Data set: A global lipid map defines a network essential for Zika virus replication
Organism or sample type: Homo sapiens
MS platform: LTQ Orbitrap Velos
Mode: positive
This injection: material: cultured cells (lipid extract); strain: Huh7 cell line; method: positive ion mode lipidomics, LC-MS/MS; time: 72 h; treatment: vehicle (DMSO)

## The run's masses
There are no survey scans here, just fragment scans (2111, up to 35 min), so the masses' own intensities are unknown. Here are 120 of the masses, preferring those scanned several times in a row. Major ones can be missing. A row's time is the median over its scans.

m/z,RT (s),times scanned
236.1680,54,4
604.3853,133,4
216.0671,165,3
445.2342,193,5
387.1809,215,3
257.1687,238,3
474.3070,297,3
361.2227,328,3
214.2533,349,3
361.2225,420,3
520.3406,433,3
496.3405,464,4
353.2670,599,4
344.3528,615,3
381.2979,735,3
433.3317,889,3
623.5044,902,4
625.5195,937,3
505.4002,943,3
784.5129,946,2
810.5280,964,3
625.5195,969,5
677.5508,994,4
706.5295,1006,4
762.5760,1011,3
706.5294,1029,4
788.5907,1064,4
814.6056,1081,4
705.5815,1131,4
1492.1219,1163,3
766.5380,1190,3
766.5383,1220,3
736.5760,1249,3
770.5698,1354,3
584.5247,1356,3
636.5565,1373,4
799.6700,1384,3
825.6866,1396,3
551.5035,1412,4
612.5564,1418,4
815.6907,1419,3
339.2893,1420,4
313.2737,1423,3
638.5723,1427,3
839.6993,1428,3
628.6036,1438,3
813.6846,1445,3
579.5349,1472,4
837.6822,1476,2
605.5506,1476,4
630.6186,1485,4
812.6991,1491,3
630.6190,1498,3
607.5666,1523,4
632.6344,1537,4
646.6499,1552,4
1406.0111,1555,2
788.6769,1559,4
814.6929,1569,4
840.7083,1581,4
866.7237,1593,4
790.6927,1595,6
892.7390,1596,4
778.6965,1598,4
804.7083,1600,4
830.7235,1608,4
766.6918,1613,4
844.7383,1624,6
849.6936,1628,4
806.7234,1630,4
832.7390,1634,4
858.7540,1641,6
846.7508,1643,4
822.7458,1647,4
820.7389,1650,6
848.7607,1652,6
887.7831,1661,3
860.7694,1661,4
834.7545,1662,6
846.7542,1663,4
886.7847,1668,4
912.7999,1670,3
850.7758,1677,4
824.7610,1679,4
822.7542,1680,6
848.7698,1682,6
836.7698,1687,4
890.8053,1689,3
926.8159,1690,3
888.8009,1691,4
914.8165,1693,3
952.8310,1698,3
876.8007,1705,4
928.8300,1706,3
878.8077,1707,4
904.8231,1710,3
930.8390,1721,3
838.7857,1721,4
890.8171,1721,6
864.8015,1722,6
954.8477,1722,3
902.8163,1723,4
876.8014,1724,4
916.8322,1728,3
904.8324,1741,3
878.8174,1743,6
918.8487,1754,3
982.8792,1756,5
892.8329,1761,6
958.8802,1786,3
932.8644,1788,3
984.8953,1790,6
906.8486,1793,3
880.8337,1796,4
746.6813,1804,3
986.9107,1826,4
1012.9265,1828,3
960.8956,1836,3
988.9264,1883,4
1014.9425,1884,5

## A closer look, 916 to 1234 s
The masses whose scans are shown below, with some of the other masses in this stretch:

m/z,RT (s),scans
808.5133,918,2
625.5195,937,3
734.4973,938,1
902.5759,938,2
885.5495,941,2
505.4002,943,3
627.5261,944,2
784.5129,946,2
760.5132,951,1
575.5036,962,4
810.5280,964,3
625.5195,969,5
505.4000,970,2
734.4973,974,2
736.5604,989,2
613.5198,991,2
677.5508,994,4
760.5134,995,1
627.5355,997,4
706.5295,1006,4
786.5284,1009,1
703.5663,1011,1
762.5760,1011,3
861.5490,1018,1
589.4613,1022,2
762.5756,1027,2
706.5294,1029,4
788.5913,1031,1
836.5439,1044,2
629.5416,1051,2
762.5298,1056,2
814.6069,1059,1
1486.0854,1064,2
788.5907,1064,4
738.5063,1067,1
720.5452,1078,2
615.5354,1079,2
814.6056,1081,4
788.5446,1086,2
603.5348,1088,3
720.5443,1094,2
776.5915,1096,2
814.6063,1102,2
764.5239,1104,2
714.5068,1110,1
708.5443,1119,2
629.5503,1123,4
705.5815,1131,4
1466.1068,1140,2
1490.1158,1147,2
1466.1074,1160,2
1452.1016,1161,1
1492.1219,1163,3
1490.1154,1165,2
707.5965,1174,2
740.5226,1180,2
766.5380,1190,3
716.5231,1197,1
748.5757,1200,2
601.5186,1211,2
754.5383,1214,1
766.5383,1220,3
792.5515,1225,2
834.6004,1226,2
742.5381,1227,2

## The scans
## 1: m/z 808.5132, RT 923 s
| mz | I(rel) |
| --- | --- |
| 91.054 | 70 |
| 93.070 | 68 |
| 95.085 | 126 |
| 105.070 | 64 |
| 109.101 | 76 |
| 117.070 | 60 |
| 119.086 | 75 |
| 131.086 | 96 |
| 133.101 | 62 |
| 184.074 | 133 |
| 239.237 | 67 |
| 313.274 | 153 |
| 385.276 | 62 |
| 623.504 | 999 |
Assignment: Fragments are those of a phosphatidylserine. Mass fits PS 38:6, C44H74NO10P, as [M+H]+.
Peaks: 385.276 C25H37O3+; 313.274 C19H37O3+; 239.237 C16H31O+; 133.101 C10H13+; 131.086 C10H11+; 119.086 C9H11+; 117.070 C9H9+; 109.101 C8H13+; 105.070 C8H9+; 95.085 C7H11+; 93.070 C7H9+; 91.054 C7H7+

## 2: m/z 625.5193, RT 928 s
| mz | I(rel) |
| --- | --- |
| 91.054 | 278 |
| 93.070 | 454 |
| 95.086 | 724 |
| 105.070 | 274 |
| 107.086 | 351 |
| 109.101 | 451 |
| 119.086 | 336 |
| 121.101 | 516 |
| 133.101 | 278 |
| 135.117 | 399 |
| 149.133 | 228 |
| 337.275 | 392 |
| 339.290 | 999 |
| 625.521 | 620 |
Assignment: Ion C41H69O4+, likely [M+H-H2O]+ of C41H70O5; structure open. Likely class: Glycerolipids.
Peaks: 625.521 precursor; 339.290 C21H39O3+; 337.275 C21H37O3+; 149.133 C11H17+; 135.117 C10H15+; 133.101 C10H13+; 121.101 C9H13+; 119.086 C9H11+; 109.101 C8H13+; 107.086 C8H11+; 105.070 C8H9+; 95.086 C7H11+; 93.070 C7H9+; 91.054 C7H7+

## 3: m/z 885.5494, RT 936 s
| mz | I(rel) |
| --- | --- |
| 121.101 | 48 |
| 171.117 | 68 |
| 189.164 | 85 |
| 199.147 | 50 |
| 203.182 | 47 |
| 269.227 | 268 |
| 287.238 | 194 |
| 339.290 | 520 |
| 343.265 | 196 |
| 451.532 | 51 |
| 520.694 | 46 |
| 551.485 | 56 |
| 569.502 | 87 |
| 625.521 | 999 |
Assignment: Ion C47H82O13P+, likely [M+H]+ of C47H81O13P; structure open. Likely class: Glycerophospholipids.
Peaks: 551.485 C38H63O2+; 343.265 C23H35O2+; 339.290 C21H39O3+; 287.238 C20H31O+; 269.227 C20H29+; 189.164 C14H21+; 171.117 C13H15+; 121.101 C9H13+

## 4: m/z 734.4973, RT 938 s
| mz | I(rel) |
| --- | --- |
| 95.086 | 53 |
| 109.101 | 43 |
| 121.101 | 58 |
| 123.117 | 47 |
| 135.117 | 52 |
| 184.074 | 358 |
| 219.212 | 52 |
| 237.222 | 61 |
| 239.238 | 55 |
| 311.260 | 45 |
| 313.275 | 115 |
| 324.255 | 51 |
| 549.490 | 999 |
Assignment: Lipid: PS 32:1 (C38H72NO10P, [M+H]+).
Peaks: 549.490 C35H65O4+; 324.255 C19H34NO3+; 313.275 C19H37O3+; 311.260 C19H35O3+; 239.238 C16H31O+; 237.222 C16H29O+; 219.212 C16H27+; 135.117 C10H15+; 123.117 C9H15+; 121.101 C9H13+; 109.101 C8H13+; 95.086 C7H11+

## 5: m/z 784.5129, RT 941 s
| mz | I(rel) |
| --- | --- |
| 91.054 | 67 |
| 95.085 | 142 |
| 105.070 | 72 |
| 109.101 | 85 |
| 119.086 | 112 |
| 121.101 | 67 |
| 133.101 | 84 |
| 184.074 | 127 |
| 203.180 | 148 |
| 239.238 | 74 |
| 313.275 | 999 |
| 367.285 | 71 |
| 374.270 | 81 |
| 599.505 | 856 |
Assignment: Level 3: PS 36:4 | C42H74NO10P | [M+H]+. Only the total of carbons and double bonds is known.
Peaks: 599.505 C39H67O4+; 374.270 C23H36NO3+; 367.285 C22H39O4+; 313.275 C19H37O3+; 239.238 C16H31O+; 203.180 C15H23+; 133.101 C10H13+; 121.101 C9H13+; 119.086 C9H11+; 109.101 C8H13+; 105.070 C8H9+; 95.085 C7H11+; 91.054 C7H7+

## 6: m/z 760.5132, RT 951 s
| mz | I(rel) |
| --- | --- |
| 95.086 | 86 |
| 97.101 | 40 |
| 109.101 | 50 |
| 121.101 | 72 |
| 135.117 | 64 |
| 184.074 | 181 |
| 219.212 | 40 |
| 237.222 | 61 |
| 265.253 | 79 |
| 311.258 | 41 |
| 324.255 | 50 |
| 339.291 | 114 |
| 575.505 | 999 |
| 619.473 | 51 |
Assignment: PS 34:2, C40H74NO10P, [M+H]+; phosphatidylserine by its class-specific fragments.
Peaks: 619.473 C34H68O7P+; 575.505 C37H67O4+; 339.291 C21H39O3+; 324.255 C19H34NO3+; 311.258 C19H35O3+; 265.253 C18H33O+; 237.222 C16H29O+; 219.212 C16H27+; 135.117 C10H15+; 121.101 C9H13+; 109.101 C8H13+; 97.101 C7H13+; 95.086 C7H11+

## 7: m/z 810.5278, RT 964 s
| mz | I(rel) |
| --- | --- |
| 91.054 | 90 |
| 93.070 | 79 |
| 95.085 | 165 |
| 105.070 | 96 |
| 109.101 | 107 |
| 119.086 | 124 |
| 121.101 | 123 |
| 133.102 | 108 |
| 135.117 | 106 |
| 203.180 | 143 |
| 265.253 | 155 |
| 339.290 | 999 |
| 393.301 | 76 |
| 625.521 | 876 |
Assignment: Level 3: PS 38:5 | C44H76NO10P | [M+H]+.
Peaks: 393.301 C24H41O4+; 339.290 C21H39O3+; 265.253 C18H33O+; 203.180 C15H23+; 135.117 C10H15+; 133.102 C10H13+; 121.101 C9H13+; 119.086 C9H11+; 109.101 C8H13+; 105.070 C8H9+; 95.085 C7H11+; 93.070 C7H9+; 91.054 C7H7+

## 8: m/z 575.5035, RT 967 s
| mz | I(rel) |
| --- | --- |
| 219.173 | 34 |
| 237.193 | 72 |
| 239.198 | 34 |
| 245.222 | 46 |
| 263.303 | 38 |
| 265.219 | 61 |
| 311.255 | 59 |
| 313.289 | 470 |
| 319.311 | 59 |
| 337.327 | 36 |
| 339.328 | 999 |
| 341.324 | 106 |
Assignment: Ion formula C37H67O4+; adduct and structure open. A better scan would help confirm this.

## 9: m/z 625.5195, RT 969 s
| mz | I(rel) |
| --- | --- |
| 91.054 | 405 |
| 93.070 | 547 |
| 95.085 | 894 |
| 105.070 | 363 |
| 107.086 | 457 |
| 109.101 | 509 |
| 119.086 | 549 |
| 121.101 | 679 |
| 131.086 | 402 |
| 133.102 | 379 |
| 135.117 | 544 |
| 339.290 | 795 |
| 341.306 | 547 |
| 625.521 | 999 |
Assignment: Ion C41H69O4+, likely [M+H-H2O]+ of C41H70O5; structure open. Likely class: Glycerolipids.
Peaks: 625.521 precursor; 341.306 C21H41O3+; 339.290 C21H39O3+; 135.117 C10H15+; 133.102 C10H13+; 131.086 C10H11+; 121.101 C9H13+; 119.086 C9H11+; 109.101 C8H13+; 107.086 C8H11+; 105.070 C8H9+; 95.085 C7H11+; 93.070 C7H9+; 91.054 C7H7+

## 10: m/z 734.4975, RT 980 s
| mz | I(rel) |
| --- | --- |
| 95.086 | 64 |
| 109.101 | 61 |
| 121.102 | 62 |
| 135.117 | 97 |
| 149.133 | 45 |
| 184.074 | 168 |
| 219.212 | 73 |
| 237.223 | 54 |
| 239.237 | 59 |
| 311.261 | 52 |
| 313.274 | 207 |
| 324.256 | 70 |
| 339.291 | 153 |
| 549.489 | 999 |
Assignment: phosphatidylserine; PS 32:1; C38H72NO10P; [M+H]+. Only the total of carbons and double bonds is known.
Peaks: 549.489 C35H65O4+; 339.291 C21H39O3+; 324.256 C19H34NO3+; 313.274 C19H37O3+; 239.237 C16H31O+; 237.223 C16H29O+; 219.212 C16H27+; 149.133 C11H17+; 135.117 C10H15+; 121.102 C9H13+; 109.101 C8H13+; 95.086 C7H11+

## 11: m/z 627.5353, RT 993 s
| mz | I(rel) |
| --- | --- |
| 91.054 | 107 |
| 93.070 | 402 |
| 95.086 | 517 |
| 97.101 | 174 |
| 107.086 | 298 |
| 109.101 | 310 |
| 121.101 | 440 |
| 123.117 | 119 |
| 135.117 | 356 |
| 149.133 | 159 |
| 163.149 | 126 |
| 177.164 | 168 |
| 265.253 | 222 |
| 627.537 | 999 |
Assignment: Ion C41H71O4+, likely [M+H-H2O]+ of C41H72O5; structure open. Likely class: Glycerolipids.
Peaks: 627.537 precursor; 265.253 C18H33O+; 177.164 C13H21+; 163.149 C12H19+; 149.133 C11H17+; 135.117 C10H15+; 123.117 C9H15+; 121.101 C9H13+; 109.101 C8H13+; 107.086 C8H11+; 97.101 C7H13+; 95.086 C7H11+; 93.070 C7H9+; 91.054 C7H7+

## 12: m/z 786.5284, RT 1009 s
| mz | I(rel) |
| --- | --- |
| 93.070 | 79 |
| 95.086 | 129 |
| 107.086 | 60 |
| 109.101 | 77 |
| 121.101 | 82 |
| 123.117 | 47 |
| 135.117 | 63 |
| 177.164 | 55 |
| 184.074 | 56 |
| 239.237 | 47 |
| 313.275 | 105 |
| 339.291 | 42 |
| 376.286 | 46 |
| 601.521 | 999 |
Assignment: Level 3: PS 36:3 | C42H76NO10P | [M+H]+. Sum composition; the individual chains are not resolved.
Peaks: 601.521 C39H69O4+; 376.286 C23H38NO3+; 339.291 C21H39O3+; 313.275 C19H37O3+; 239.237 C16H31O+; 177.164 C13H21+; 135.117 C10H15+; 123.117 C9H15+; 121.101 C9H13+; 109.101 C8H13+; 107.086 C8H11+; 95.086 C7H11+; 93.070 C7H9+

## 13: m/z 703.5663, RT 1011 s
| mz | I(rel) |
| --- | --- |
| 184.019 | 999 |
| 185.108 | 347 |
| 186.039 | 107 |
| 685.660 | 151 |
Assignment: Ion formula probably C39H78N2O6P+. What was isolated is the M+2 isotope of that ion.

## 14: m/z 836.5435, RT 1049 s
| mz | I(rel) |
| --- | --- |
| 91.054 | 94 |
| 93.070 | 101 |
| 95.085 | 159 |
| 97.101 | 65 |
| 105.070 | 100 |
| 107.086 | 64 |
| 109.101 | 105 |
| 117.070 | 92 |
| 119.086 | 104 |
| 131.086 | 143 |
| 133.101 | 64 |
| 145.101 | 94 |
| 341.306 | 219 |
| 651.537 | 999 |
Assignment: Level 3: PS 40:6 | C46H78NO10P | [M+H]+.
Peaks: 341.306 C21H41O3+; 145.101 C11H13+; 133.101 C10H13+; 131.086 C10H11+; 119.086 C9H11+; 117.070 C9H9+; 109.101 C8H13+; 107.086 C8H11+; 105.070 C8H9+; 97.101 C7H13+; 95.085 C7H11+; 93.070 C7H9+; 91.054 C7H7+

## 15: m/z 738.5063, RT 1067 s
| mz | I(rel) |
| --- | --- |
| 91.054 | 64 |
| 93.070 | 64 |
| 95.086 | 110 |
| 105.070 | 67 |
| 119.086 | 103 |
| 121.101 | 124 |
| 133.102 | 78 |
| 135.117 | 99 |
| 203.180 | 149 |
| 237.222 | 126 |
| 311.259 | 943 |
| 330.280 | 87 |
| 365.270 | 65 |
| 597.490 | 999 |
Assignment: Fragments are those of a phosphatidylethanolamine. Mass fits PE 36:5, C41H72NO8P, as [M+H]+. Sum composition; the individual chains are not resolved.
Peaks: 597.490 C39H65O4+; 365.270 C22H37O4+; 330.280 C22H36NO+; 311.259 C19H35O3+; 237.222 C16H29O+; 203.180 C15H23+; 135.117 C10H15+; 133.102 C10H13+; 121.101 C9H13+; 119.086 C9H11+; 105.070 C8H9+; 95.086 C7H11+; 93.070 C7H9+; 91.054 C7H7+

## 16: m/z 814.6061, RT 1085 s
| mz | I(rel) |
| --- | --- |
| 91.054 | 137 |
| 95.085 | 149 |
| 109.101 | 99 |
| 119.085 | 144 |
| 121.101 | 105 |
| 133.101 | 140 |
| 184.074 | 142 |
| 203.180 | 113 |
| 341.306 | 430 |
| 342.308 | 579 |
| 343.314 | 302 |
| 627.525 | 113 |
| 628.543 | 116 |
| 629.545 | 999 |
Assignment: Fragments with one fitting formula: 133.101 C10H13+, 121.101 C9H13+, 119.085 C9H11+, 109.101 C8H13+, 95.085 C7H11+, 91.054 C7H7+.

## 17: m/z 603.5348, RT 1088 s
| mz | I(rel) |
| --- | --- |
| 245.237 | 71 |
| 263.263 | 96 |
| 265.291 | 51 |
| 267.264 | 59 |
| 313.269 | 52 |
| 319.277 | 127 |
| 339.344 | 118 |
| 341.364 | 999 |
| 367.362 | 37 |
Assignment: Ion formula probably C39H71O4+.

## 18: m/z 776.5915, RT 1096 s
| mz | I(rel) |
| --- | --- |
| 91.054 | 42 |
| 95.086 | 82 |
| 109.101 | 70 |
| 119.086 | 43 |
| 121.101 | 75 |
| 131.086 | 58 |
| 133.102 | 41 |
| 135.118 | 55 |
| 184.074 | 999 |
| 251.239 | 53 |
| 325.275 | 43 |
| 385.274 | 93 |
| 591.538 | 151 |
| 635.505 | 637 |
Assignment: Fragments with one fitting formula: 135.118 C10H15+, 131.086 C10H11+, 121.101 C9H13+, 109.101 C8H13+, 95.086 C7H11+.

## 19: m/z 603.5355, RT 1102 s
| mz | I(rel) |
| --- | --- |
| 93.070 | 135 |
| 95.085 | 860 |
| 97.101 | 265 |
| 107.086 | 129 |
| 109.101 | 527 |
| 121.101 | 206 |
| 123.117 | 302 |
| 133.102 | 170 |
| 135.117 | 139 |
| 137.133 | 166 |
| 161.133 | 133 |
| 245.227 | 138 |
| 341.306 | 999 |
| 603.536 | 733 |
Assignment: Ion C39H71O4+, likely [M+H-H2O]+ of C39H72O5; structure open. Likely class: Glycerolipids.
Peaks: 603.536 precursor; 341.306 C21H41O3+; 245.227 C18H29+; 161.133 C12H17+; 137.133 C10H17+; 135.117 C10H15+; 133.102 C10H13+; 123.117 C9H15+; 121.101 C9H13+; 109.101 C8H13+; 107.086 C8H11+; 97.101 C7H13+; 95.085 C7H11+; 93.070 C7H9+

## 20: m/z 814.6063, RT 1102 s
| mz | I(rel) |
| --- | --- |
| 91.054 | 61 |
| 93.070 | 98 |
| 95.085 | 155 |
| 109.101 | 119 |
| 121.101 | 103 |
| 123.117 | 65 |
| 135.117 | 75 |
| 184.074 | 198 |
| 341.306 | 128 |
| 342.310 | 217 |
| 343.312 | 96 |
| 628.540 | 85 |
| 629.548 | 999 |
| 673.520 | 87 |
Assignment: Fragments with one fitting formula: 135.117 C10H15+, 123.117 C9H15+, 121.101 C9H13+, 109.101 C8H13+, 95.085 C7H11+, 93.070 C7H9+, 91.054 C7H7+.

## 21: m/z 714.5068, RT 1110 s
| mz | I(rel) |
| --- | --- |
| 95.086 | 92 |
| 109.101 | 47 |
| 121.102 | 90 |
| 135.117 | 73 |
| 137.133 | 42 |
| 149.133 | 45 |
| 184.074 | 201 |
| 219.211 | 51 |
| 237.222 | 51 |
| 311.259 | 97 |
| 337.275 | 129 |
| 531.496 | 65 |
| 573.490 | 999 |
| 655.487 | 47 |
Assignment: Ion formula C39H73NO8P+; adduct and structure open. Likely class: Glycerophospholipids.
Peaks: 573.490 C37H65O4+; 337.275 C21H37O3+; 311.259 C19H35O3+; 237.222 C16H29O+; 219.211 C16H27+; 184.074 C5H15NO4P+; 149.133 C11H17+; 137.133 C10H17+; 135.117 C10H15+; 121.102 C9H13+; 109.101 C8H13+; 95.086 C7H11+

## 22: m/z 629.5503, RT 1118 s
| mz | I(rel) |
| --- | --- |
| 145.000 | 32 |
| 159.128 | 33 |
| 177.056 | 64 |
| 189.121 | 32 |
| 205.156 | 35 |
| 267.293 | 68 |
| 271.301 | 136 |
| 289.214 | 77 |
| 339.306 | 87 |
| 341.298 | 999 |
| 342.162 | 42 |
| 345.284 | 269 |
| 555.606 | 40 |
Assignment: Ion formula probably C41H73O4+. Some main peaks are unassigned, so the spectrum may be mixed.

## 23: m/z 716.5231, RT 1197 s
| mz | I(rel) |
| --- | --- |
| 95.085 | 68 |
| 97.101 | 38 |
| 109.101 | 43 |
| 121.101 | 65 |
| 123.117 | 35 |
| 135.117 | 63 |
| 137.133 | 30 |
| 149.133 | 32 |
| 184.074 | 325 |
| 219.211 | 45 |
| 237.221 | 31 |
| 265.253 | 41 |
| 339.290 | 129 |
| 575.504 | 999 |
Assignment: Ion formula C39H75NO8P+; adduct and structure open. Likely class: Glycerophospholipids.
Peaks: 575.504 C37H67O4+; 339.290 C21H39O3+; 265.253 C18H33O+; 219.211 C16H27+; 184.074 C5H15NO4P+; 135.117 C10H15+; 121.101 C9H13+; 109.101 C8H13+; 95.085 C7H11+

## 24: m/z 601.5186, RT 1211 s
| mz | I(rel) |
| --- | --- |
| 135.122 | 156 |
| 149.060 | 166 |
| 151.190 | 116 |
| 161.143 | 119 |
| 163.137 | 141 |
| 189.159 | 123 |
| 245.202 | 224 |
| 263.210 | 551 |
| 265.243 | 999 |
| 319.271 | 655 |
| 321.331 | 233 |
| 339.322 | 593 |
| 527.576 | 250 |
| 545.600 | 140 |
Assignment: Ion formula probably C39H69O4+. A better scan would help confirm this. Some main peaks are unassigned, so the spectrum may be mixed.

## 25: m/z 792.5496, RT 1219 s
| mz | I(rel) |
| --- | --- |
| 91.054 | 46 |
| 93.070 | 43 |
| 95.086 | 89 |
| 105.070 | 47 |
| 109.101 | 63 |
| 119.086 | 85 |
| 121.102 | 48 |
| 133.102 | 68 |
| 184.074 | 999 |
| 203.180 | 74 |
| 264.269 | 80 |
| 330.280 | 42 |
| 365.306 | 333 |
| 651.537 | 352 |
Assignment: Precursor ion composition C45H79NO8P+; no structure assigned.
Peaks: 651.537 C43H71O4+; 365.306 C23H41O3+; 330.280 C22H36NO+; 264.269 C18H34N+; 203.180 C15H23+; 184.074 C5H15NO4P+; 133.102 C10H13+; 121.102 C9H13+; 119.086 C9H11+; 109.101 C8H13+; 105.070 C8H9+; 95.086 C7H11+; 93.070 C7H9+; 91.054 C7H7+

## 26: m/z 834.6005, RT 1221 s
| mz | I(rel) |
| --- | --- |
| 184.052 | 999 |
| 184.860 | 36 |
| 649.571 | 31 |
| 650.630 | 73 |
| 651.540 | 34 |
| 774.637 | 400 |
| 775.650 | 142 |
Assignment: Tentatively the lipid PC 40:6 (C48H84NO8P, [M+H]+). A better scan would help confirm this.

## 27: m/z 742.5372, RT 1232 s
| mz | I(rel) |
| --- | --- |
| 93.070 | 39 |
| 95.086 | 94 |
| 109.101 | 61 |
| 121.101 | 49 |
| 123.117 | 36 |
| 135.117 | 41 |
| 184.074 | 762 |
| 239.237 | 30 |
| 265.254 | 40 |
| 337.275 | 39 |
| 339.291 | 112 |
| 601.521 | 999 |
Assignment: Ion formula C41H77NO8P+; adduct and structure open. Likely class: Glycerophospholipids.
Peaks: 601.521 C39H69O4+; 339.291 C21H39O3+; 265.254 C18H33O+; 184.074 C5H15NO4P+; 135.117 C10H15+; 121.101 C9H13+; 109.101 C8H13+; 95.086 C7H11+

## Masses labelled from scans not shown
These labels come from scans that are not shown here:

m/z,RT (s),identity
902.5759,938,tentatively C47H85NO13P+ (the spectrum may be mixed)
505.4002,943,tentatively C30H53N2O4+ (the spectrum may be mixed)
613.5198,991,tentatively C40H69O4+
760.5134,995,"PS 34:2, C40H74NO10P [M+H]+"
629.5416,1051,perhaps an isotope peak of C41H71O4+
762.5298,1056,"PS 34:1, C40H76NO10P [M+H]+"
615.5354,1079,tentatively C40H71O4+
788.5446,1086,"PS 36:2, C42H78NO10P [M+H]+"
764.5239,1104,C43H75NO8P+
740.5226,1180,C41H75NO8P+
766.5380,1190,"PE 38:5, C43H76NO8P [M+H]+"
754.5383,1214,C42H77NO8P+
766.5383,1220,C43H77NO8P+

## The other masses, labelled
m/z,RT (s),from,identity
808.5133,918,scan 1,"PS 38:6, C44H74NO10P [M+H]+"
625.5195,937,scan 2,probably C41H70O5 [M+H-H2O]+
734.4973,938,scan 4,"PS 32:1, C38H72NO10P [M+H]+"
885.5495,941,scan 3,probably C47H81O13P [M+H]+
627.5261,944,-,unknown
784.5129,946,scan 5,"PS 36:4, C42H74NO10P [M+H]+"
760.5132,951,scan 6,"PS 34:2, C40H74NO10P [M+H]+"
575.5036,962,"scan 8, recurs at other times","probably C37H67O4+ (perhaps background, or a peak's tail)"
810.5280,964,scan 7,"PS 38:5, C44H76NO10P [M+H]+"
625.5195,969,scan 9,probably C41H70O5 [M+H-H2O]+
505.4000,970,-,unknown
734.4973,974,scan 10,"PS 32:1, C38H72NO10P [M+H]+"
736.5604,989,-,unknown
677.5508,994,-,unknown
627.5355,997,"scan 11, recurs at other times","probably C41H72O5 [M+H-H2O]+ (perhaps background, or a peak's tail)"
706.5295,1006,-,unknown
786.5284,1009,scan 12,"PS 36:3, C42H76NO10P [M+H]+"
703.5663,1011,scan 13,perhaps an isotope peak of C39H78N2O6P+
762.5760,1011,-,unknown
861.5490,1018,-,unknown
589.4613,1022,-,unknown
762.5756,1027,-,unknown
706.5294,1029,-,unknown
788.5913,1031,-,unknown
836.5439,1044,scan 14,"PS 40:6, C46H78NO10P [M+H]+"
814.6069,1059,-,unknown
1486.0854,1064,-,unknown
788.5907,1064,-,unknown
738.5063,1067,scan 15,"PE 36:5, C41H72NO8P [M+H]+"
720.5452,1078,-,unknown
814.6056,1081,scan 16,unknown
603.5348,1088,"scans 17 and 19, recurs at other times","probably C39H72O5 [M+H-H2O]+ (perhaps background, or a peak's tail)"
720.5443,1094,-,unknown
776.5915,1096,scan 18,unknown
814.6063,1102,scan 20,unknown
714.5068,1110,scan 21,C39H73NO8P+
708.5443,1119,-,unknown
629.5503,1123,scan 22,tentatively C41H73O4+ (the spectrum may be mixed)
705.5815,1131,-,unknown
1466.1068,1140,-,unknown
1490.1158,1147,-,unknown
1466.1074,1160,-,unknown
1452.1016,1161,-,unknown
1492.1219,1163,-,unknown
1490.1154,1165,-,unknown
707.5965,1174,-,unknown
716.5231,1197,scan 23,C39H75NO8P+
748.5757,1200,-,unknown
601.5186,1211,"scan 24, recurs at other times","tentatively C39H69O4+ (the spectrum may be mixed) (perhaps background, or a peak's tail)"
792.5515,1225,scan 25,C45H79NO8P+
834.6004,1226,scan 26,"tentatively PC 40:6, C48H84NO8P [M+H]+"
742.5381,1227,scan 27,C41H77NO8P+